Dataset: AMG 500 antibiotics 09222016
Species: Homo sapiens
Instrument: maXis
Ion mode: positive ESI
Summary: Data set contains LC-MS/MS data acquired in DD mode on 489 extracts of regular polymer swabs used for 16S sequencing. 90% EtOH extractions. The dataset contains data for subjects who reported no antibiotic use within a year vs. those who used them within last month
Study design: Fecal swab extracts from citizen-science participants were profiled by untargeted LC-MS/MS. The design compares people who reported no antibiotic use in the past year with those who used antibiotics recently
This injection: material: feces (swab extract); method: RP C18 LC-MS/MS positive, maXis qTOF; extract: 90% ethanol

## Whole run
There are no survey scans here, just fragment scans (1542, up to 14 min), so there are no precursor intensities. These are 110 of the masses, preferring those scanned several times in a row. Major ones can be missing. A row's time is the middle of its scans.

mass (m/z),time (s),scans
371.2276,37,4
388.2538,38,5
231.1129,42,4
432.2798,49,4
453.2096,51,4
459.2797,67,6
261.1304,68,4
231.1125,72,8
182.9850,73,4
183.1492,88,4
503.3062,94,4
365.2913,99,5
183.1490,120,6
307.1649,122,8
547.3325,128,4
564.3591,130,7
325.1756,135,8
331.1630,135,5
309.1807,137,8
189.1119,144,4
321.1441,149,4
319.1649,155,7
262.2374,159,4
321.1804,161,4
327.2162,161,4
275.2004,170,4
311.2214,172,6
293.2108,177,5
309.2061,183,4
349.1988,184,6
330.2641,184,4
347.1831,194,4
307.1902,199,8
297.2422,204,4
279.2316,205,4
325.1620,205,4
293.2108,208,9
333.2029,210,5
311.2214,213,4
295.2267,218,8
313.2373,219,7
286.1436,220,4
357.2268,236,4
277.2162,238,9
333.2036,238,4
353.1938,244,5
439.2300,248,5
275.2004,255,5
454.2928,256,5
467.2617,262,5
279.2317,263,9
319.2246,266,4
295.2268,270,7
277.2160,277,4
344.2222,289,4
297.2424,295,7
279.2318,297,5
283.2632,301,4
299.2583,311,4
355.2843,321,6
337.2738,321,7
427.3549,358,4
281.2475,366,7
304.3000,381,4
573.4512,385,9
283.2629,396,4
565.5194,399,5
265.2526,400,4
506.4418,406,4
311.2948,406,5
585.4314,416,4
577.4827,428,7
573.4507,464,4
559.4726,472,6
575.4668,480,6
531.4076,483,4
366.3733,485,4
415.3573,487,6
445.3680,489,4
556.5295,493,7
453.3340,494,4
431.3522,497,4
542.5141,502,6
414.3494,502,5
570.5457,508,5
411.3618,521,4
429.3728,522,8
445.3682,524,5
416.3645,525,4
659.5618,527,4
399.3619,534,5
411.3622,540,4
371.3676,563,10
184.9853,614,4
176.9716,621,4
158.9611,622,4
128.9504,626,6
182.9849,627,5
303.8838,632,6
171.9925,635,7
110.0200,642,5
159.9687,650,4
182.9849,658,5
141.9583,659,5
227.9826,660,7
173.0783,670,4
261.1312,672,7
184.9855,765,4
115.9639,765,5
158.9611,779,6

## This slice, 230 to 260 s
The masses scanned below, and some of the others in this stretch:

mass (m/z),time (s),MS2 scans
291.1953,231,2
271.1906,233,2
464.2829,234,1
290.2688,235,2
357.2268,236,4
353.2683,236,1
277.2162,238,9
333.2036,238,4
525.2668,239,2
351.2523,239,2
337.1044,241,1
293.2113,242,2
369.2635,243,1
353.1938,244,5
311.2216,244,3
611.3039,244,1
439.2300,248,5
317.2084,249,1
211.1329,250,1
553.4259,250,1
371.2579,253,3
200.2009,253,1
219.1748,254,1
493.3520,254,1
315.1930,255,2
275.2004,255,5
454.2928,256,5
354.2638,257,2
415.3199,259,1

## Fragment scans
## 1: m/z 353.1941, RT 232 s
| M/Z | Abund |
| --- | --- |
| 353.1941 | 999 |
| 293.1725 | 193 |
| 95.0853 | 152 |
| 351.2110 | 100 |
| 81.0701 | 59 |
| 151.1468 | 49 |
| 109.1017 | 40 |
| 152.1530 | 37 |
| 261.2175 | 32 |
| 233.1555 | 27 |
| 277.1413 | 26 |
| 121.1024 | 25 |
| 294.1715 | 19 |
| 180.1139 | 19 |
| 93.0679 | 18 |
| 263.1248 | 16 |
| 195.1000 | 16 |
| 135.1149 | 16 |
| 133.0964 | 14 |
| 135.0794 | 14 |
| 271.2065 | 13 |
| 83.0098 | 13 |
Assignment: Likely formula C17H30O6 ([M+Na]+, ion C17H30NaO6+).
Structure candidates for C17H30O6 [M+Na]+, most likely first:
(3,7-diacetyloxy-2,8-dimethylnonan-5-yl) acetate, CC(=O)OC(CC(OC(C)=O)C(C)C)CC(OC(C)=O)C(C)C (11%)
2,2-bis(acetyloxymethyl)nonyl acetate, CCCCCCCC(COC(C)=O)(COC(C)=O)COC(C)=O (11%)
not listed (78%)
Peak assignments:
m/z 81.0701 C6H9+
m/z 83.0098 C2H4NaO2+
m/z 95.0853 C7H11+
m/z 109.1017 C8H13+
m/z 135.0794 C9H11O+
m/z 263.1248 C13H20NaO4+ loss of C4H10O2
m/z 277.1413 C14H22NaO4+ loss of C3H8O2
m/z 293.1725 C15H26NaO4+ loss of C2H4O2
m/z 353.1941 C17H30NaO6+ (precursor)

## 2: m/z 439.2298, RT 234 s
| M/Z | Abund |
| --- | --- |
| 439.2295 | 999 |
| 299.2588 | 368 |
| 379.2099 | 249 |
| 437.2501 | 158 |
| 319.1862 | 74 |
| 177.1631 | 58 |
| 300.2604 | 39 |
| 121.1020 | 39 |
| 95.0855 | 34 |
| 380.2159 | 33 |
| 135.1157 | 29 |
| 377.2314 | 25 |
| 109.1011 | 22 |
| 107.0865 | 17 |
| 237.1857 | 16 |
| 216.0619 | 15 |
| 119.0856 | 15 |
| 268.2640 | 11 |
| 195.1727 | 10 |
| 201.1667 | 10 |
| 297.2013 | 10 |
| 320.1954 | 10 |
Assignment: Likely formula C21H36O8 ([M+Na]+, ion C21H36NaO8+).
Peak assignments:
m/z 95.0855 C7H11+
m/z 109.1011 C8H13+
m/z 119.0856 C9H11+
m/z 135.1157 C10H15+
m/z 177.1631 C13H21+
m/z 299.2588 C18H35O3+ loss of C3HNaO5
m/z 319.1862 C17H28NaO4+ loss of C4H8O4
m/z 439.2295 C21H36NaO8+ (precursor)

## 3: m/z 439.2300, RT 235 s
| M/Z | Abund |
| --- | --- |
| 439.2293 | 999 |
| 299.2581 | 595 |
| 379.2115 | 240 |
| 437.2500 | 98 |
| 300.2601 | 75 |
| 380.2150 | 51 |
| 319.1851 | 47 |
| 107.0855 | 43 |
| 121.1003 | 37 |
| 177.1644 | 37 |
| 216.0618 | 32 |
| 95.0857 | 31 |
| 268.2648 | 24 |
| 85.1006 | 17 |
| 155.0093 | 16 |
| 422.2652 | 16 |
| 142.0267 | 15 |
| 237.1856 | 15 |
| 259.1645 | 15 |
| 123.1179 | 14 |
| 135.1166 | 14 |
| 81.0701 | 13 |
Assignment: Likely formula C21H36O8 ([M+Na]+, ion C21H36NaO8+).
Peak assignments:
m/z 95.0857 C7H11+
m/z 107.0855 C8H11+
m/z 121.1003 C9H13+
m/z 299.2581 C18H35O3+ loss of C3HNaO5
m/z 379.2115 C21H31O6+
m/z 439.2293 C21H36NaO8+ (precursor)

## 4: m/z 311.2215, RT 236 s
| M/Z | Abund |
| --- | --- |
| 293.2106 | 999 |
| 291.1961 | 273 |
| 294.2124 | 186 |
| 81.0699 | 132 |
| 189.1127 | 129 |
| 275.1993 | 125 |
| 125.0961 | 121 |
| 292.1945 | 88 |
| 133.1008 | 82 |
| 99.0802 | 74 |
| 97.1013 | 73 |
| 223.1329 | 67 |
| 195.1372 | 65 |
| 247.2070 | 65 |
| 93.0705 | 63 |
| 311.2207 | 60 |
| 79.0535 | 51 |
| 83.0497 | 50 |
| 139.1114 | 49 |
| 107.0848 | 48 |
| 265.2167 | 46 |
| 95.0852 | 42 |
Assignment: Composition C18H31O4+; not identified further.
Peak assignments:
m/z 79.0535 C6H7+
m/z 81.0699 C6H9+
m/z 83.0497 C5H7O+
m/z 93.0705 C7H9+
m/z 95.0852 C7H11+
m/z 97.1013 C7H13+
m/z 99.0802 C6H11O+
m/z 107.0848 C8H11+
m/z 125.0961 C8H13O+ loss of C10H18O3
m/z 133.1008 C10H13+ loss of C8H18O4
m/z 139.1114 C9H15O+ loss of C9H16O3
m/z 195.1372 C12H19O2+ loss of C6H12O2
m/z 223.1329 C13H19O3+ loss of C5H12O
m/z 265.2167 C17H29O2+ loss of CH2O2
m/z 275.1993 C18H27O2+ loss of 2 H2O
m/z 293.2106 C18H29O3+ loss of H2O
m/z 311.2207 C18H31O4+ (precursor)

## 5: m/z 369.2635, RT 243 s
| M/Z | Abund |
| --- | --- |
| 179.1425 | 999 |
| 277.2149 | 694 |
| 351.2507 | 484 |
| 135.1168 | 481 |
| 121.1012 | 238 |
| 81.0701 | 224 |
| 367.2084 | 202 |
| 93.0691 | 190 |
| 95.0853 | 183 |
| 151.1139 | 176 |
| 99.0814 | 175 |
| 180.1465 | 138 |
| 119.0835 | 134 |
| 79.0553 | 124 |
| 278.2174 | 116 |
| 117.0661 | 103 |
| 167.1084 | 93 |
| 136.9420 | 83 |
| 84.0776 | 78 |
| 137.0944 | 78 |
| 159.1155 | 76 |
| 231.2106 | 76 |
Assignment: Likely formula C21H36O5 ([M+H]+, ion C21H37O5+).
Peak assignments:
m/z 81.0701 C6H9+
m/z 93.0691 C7H9+
m/z 95.0853 C7H11+
m/z 121.1012 C9H13+
m/z 135.1168 C10H15+
m/z 159.1155 C12H15+
m/z 179.1425 C12H19O+ loss of C9H18O4
m/z 231.2106 C17H27+ loss of C4H10O5
m/z 277.2149 C18H29O2+ loss of C3H8O3
m/z 351.2507 C21H35O4+ loss of H2O

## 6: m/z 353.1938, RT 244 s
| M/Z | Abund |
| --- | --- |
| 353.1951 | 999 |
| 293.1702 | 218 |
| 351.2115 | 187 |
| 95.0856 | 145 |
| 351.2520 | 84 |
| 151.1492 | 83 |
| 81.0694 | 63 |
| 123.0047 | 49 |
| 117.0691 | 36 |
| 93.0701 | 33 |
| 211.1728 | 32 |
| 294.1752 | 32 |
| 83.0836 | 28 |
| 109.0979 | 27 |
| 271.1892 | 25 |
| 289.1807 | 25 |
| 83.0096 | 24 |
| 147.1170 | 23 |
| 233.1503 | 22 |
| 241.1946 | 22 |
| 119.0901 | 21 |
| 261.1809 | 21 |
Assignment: Low-mass fragments fit 147.1170 C11H15+, 117.0691 C9H9+, 95.0856 C7H11+, 93.0701 C7H9+, 81.0694 C6H9+. Formula: undetermined. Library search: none.

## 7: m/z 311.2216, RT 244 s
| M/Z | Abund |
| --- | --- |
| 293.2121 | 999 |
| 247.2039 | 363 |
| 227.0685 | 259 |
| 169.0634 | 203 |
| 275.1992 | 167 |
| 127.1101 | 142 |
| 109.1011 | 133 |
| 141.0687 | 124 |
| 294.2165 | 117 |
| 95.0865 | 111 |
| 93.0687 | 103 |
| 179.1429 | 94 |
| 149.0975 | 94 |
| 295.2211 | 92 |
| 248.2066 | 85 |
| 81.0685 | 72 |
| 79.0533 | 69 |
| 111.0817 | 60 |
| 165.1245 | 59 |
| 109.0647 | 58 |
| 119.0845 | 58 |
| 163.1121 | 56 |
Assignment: Likely formula C18H30O4 ([M+H]+, ion C18H31O4+).

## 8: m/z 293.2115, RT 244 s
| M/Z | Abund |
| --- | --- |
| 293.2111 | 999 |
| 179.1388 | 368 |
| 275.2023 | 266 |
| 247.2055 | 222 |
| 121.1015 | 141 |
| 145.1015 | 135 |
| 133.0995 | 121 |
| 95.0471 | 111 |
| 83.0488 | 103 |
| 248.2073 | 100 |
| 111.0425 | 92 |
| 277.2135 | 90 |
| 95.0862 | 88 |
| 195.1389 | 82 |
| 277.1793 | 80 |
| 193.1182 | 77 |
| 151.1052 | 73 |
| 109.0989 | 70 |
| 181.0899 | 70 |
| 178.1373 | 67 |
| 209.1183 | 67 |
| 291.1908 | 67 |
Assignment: Appears at about the same time as scan 7, and together they fit one molecule, C18H30O4, as [M+H]+ there and [M+H-H2O]+ here. The ion is then C18H29O3+.

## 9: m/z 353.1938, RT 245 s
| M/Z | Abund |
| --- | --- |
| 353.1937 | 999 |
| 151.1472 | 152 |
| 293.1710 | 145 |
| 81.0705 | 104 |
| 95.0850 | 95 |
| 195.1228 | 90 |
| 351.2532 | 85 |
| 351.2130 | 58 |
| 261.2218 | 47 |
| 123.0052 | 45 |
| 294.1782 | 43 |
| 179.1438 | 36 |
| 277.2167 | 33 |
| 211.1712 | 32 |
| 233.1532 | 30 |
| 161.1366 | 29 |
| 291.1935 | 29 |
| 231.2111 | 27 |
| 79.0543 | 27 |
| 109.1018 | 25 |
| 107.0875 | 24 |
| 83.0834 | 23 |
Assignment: Best ion formula, uncertain: C17H30NaO6+.
Peak assignments:
m/z 79.0543 C6H7+
m/z 81.0705 C6H9+
m/z 95.0850 C7H11+
m/z 109.1018 C8H13+
m/z 123.0052 C4H4NaO3+
m/z 151.1472 C11H19+
m/z 195.1228 C8H19O5+ loss of C9H11NaO
m/z 233.1532 C15H21O2+
m/z 291.1935 C16H28NaO3+ loss of CH2O3
m/z 293.1710 C15H26NaO4+ loss of C2H4O2
m/z 353.1937 C17H30NaO6+ (precursor)

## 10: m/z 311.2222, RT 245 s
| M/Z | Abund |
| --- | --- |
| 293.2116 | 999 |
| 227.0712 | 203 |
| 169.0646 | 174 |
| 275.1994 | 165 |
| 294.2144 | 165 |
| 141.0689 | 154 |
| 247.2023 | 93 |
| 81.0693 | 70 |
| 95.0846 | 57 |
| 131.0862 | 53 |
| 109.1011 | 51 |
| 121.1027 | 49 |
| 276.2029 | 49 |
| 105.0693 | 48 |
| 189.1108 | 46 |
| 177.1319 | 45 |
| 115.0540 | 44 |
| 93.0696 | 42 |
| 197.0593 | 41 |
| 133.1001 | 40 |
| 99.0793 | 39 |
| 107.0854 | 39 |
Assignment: Composition C18H31O4+; not identified further.
Peak assignments:
m/z 81.0693 C6H9+
m/z 93.0696 C7H9+
m/z 95.0846 C7H11+
m/z 105.0693 C8H9+
m/z 109.1011 C8H13+
m/z 115.0540 C9H7+
m/z 131.0862 C10H11+
m/z 133.1001 C10H13+ loss of C8H18O4
m/z 141.0689 C11H9+
m/z 189.1108 C9H17O4+ loss of C9H14
m/z 275.1994 C18H27O2+ loss of 2 H2O
m/z 293.2116 C18H29O3+ loss of H2O

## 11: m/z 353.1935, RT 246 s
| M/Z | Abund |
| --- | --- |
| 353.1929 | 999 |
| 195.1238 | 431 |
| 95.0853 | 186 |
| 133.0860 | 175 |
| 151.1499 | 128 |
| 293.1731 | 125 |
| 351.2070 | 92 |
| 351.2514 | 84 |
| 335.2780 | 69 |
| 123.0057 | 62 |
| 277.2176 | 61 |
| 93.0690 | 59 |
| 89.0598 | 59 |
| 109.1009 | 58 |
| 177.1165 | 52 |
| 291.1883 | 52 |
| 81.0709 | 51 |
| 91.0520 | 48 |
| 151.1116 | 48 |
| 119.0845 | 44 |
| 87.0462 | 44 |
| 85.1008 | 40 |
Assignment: Best ion formula, uncertain: C17H30NaO6+.

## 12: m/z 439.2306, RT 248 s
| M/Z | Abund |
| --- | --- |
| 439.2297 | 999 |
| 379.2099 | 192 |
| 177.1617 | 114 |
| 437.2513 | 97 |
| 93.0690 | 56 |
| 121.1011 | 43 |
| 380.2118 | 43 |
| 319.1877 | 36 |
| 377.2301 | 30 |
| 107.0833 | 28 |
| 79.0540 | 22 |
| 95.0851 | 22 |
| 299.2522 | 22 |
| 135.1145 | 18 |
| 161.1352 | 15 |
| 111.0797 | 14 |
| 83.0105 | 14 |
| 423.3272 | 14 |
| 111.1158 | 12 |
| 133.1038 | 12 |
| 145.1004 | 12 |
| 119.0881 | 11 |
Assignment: Likely formula C21H36O8 ([M+Na]+, ion C21H36NaO8+).
Peak assignments:
m/z 79.0540 C6H7+
m/z 83.0105 C2H4NaO2+
m/z 93.0690 C7H9+
m/z 95.0851 C7H11+
m/z 111.0797 C7H11O+
m/z 111.1158 C8H15+
m/z 121.1011 C9H13+
m/z 145.1004 C11H13+
m/z 319.1877 C17H28NaO4+ loss of C4H8O4
m/z 377.2301 C20H34NaO5+ loss of CH2O3
m/z 439.2297 C21H36NaO8+ (precursor)

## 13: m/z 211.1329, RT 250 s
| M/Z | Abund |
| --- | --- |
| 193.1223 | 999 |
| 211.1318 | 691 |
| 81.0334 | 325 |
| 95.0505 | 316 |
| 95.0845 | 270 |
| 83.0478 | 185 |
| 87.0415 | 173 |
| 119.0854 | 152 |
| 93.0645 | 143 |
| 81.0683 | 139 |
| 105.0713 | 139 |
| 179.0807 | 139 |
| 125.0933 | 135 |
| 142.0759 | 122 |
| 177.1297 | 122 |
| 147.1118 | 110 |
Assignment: Likely formula C12H18O3 ([M+H]+, ion C12H19O3+).
Peak assignments:
m/z 81.0334 C5H5O+ loss of C7H14O2
m/z 95.0845 C7H11+ loss of C5H8O3
m/z 119.0854 C9H11+ loss of C3H8O3
m/z 193.1223 C12H17O2+ loss of H2O
m/z 211.1318 C12H19O3+ (precursor)

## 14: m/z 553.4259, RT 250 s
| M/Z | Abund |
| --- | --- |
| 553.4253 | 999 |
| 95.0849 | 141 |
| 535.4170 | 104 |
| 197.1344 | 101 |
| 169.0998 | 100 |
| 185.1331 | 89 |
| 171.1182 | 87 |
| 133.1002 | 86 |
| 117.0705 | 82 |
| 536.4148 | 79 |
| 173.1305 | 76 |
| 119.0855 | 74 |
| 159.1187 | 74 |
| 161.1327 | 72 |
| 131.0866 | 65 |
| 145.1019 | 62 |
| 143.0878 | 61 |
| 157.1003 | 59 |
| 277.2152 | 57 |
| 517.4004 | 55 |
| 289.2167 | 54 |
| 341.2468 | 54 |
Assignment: Best ion formula, uncertain: C36H57O4+.

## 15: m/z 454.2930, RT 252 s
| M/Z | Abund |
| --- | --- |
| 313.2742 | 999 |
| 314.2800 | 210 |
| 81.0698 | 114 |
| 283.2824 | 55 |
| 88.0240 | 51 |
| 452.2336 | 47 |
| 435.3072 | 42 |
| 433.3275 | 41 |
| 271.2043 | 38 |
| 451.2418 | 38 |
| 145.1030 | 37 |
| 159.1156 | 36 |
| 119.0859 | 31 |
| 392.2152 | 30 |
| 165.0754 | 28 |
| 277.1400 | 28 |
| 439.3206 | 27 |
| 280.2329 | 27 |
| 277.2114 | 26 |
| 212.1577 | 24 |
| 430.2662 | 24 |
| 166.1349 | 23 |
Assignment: Level 3: LPE 16:0 | C21H44NO7P | [M+H]+. Branching and the place of the chain on the backbone are not determined.
Peak assignments:
m/z 81.0698 C6H9+
m/z 313.2742 C19H37O3+ loss of C2H8NO4P

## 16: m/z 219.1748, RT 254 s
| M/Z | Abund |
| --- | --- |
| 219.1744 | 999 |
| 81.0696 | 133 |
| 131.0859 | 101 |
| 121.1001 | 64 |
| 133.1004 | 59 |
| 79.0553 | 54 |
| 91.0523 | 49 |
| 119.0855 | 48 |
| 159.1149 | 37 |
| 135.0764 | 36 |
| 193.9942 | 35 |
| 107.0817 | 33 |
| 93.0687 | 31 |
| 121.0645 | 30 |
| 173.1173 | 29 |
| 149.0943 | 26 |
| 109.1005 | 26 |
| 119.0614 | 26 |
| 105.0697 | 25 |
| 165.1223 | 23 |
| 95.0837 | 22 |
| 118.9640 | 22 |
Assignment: Composition C15H23O+; not identified further.
Structure candidates for C15H22O [M+H]+, most likely first:
Nootkatone, C=C(C)C1CCC2=CC(=O)CC(C)C2(C)C1 (7%)
Rotundone, C=C(C)C1CCC(C)C2=C(C1)C(C)CC2=O (5%)
CC1(C)CCCC2(C)c3occc3CCC12 (4%)
not listed (84%)
Peak assignments:
m/z 81.0696 C6H9+ loss of C9H14O
m/z 93.0687 C7H9+ loss of C8H14O
m/z 105.0697 C8H9+ loss of C7H14O
m/z 109.1005 C8H13+ loss of C7H10O
m/z 119.0855 C9H11+ loss of C6H12O
m/z 121.0645 C8H9O+ loss of C7H14
m/z 121.1001 C9H13+ loss of C6H10O
m/z 131.0859 C10H11+ loss of C5H12O
m/z 133.1004 C10H13+ loss of C5H10O
m/z 219.1744 C15H23O+ (precursor)

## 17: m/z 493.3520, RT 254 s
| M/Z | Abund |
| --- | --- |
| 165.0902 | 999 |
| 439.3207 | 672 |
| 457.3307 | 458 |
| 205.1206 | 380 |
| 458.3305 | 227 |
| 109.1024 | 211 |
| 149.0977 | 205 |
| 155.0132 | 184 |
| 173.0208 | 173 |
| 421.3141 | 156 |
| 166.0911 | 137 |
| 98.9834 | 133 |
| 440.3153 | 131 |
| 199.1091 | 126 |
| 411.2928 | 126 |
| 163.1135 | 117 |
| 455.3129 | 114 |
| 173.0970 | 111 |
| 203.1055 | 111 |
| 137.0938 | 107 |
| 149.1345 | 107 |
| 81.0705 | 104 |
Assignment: Best ion formula, uncertain: C29H49O6+.

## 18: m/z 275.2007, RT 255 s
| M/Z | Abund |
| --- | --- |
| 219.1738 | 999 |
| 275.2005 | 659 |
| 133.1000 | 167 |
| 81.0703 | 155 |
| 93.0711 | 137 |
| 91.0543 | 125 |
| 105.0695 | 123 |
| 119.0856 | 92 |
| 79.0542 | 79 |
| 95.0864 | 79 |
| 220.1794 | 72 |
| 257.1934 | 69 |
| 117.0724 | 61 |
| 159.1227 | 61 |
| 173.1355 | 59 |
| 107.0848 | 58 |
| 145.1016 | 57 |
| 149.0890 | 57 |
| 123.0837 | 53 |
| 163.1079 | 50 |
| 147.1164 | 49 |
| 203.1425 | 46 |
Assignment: Composition C18H27O2+; not identified further.
Peak assignments:
m/z 79.0542 C6H7+ loss of C12H20O2
m/z 81.0703 C6H9+ loss of C12H18O2
m/z 91.0543 C7H7+ loss of C11H20O2
m/z 105.0695 C8H9+ loss of C10H18O2
m/z 107.0848 C8H11+ loss of C10H16O2
m/z 119.0856 C9H11+ loss of C9H16O2
m/z 133.1000 C10H13+ loss of C8H14O2
m/z 145.1016 C11H13+ loss of C7H14O2
m/z 147.1164 C11H15+ loss of C7H12O2
m/z 203.1425 C14H19O+ loss of C4H8O
m/z 219.1738 C15H23O+ loss of C3H4O
m/z 275.2005 C18H27O2+ (precursor)

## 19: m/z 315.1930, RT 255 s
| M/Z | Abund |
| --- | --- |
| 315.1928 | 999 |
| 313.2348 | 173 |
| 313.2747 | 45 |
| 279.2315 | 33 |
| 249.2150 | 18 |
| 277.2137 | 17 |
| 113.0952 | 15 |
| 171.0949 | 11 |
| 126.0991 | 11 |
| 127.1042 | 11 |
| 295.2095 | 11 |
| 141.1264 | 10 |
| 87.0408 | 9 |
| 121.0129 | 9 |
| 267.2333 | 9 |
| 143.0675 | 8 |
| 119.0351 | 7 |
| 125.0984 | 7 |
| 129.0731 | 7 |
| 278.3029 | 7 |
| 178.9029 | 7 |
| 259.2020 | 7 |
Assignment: Composition C18H28NaO3+; not identified further. This ion alone may not settle the call.

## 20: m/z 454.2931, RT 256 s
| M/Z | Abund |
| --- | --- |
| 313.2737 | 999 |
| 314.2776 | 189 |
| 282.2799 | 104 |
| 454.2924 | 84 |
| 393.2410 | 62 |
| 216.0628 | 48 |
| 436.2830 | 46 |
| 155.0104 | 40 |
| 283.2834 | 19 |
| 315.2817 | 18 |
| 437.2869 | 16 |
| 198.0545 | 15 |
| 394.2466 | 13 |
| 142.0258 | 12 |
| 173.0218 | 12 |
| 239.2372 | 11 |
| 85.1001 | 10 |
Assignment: Level 3: LPE 16:0 | C21H44NO7P | [M+H]+. The spectrum gives chain length, not branching or attachment site.
Peak assignments:
m/z 216.0628 C5H15NO6P+
m/z 313.2737 C19H37O3+ loss of C2H8NO4P
m/z 436.2830 C21H43NO6P+ loss of H2O
m/z 454.2924 C21H45NO7P+ (precursor)

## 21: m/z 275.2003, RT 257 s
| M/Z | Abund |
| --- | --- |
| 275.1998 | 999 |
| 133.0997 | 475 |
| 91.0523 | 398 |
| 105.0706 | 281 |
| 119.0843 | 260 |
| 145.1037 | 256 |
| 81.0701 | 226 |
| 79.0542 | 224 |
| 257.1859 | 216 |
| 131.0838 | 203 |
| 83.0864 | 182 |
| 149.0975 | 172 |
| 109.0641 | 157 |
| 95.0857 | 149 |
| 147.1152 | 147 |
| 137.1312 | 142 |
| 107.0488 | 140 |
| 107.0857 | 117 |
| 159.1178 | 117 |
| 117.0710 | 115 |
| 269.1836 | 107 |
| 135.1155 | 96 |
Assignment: Composition C18H27O2+; not identified further. This scan alone may not settle the call.

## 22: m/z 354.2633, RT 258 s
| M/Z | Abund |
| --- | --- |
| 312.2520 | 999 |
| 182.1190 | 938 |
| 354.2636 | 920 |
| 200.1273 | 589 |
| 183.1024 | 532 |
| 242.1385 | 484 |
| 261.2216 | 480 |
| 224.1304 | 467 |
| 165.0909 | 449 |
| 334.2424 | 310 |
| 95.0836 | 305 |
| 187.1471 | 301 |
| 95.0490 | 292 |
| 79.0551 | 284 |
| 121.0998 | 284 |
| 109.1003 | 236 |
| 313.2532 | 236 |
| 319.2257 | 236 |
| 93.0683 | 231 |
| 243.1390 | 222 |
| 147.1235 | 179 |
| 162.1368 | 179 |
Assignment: Composition C20H36NO4+; not identified further.

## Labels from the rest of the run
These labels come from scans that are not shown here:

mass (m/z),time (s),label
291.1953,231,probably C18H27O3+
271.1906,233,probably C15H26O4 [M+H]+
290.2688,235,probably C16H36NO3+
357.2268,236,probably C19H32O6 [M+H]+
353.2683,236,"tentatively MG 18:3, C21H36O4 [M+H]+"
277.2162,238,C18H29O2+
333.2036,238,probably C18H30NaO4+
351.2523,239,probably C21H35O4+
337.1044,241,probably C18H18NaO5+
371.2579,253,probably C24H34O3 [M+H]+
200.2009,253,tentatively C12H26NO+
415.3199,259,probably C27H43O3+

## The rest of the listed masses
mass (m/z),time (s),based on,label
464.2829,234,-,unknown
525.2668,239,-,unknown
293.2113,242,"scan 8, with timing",probably [M+H-H2O]+ of the molecule that gives 311.2216 (C18H30O4)
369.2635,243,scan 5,probably C21H36O5 [M+H]+
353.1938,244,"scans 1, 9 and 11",probably C17H30O6 [M+Na]+
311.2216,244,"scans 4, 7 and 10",probably C18H30O4 [M+H]+
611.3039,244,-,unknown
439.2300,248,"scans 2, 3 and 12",probably C21H36O8 [M+Na]+
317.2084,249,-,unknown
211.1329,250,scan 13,probably C12H18O3 [M+H]+
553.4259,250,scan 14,tentatively C36H57O4+
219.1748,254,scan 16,C15H23O+
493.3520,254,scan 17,tentatively C29H49O6+
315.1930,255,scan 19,probably C18H28NaO3+
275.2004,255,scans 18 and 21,C18H27O2+
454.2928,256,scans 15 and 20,"LPE 16:0, C21H44NO7P [M+H]+"
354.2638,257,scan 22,probably C20H36NO4+

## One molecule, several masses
- At 244 s, 2 masses probably come from one molecule, C18H30O4: 311.2216 [M+H]+ and 293.2113 [M+H-H2O]+.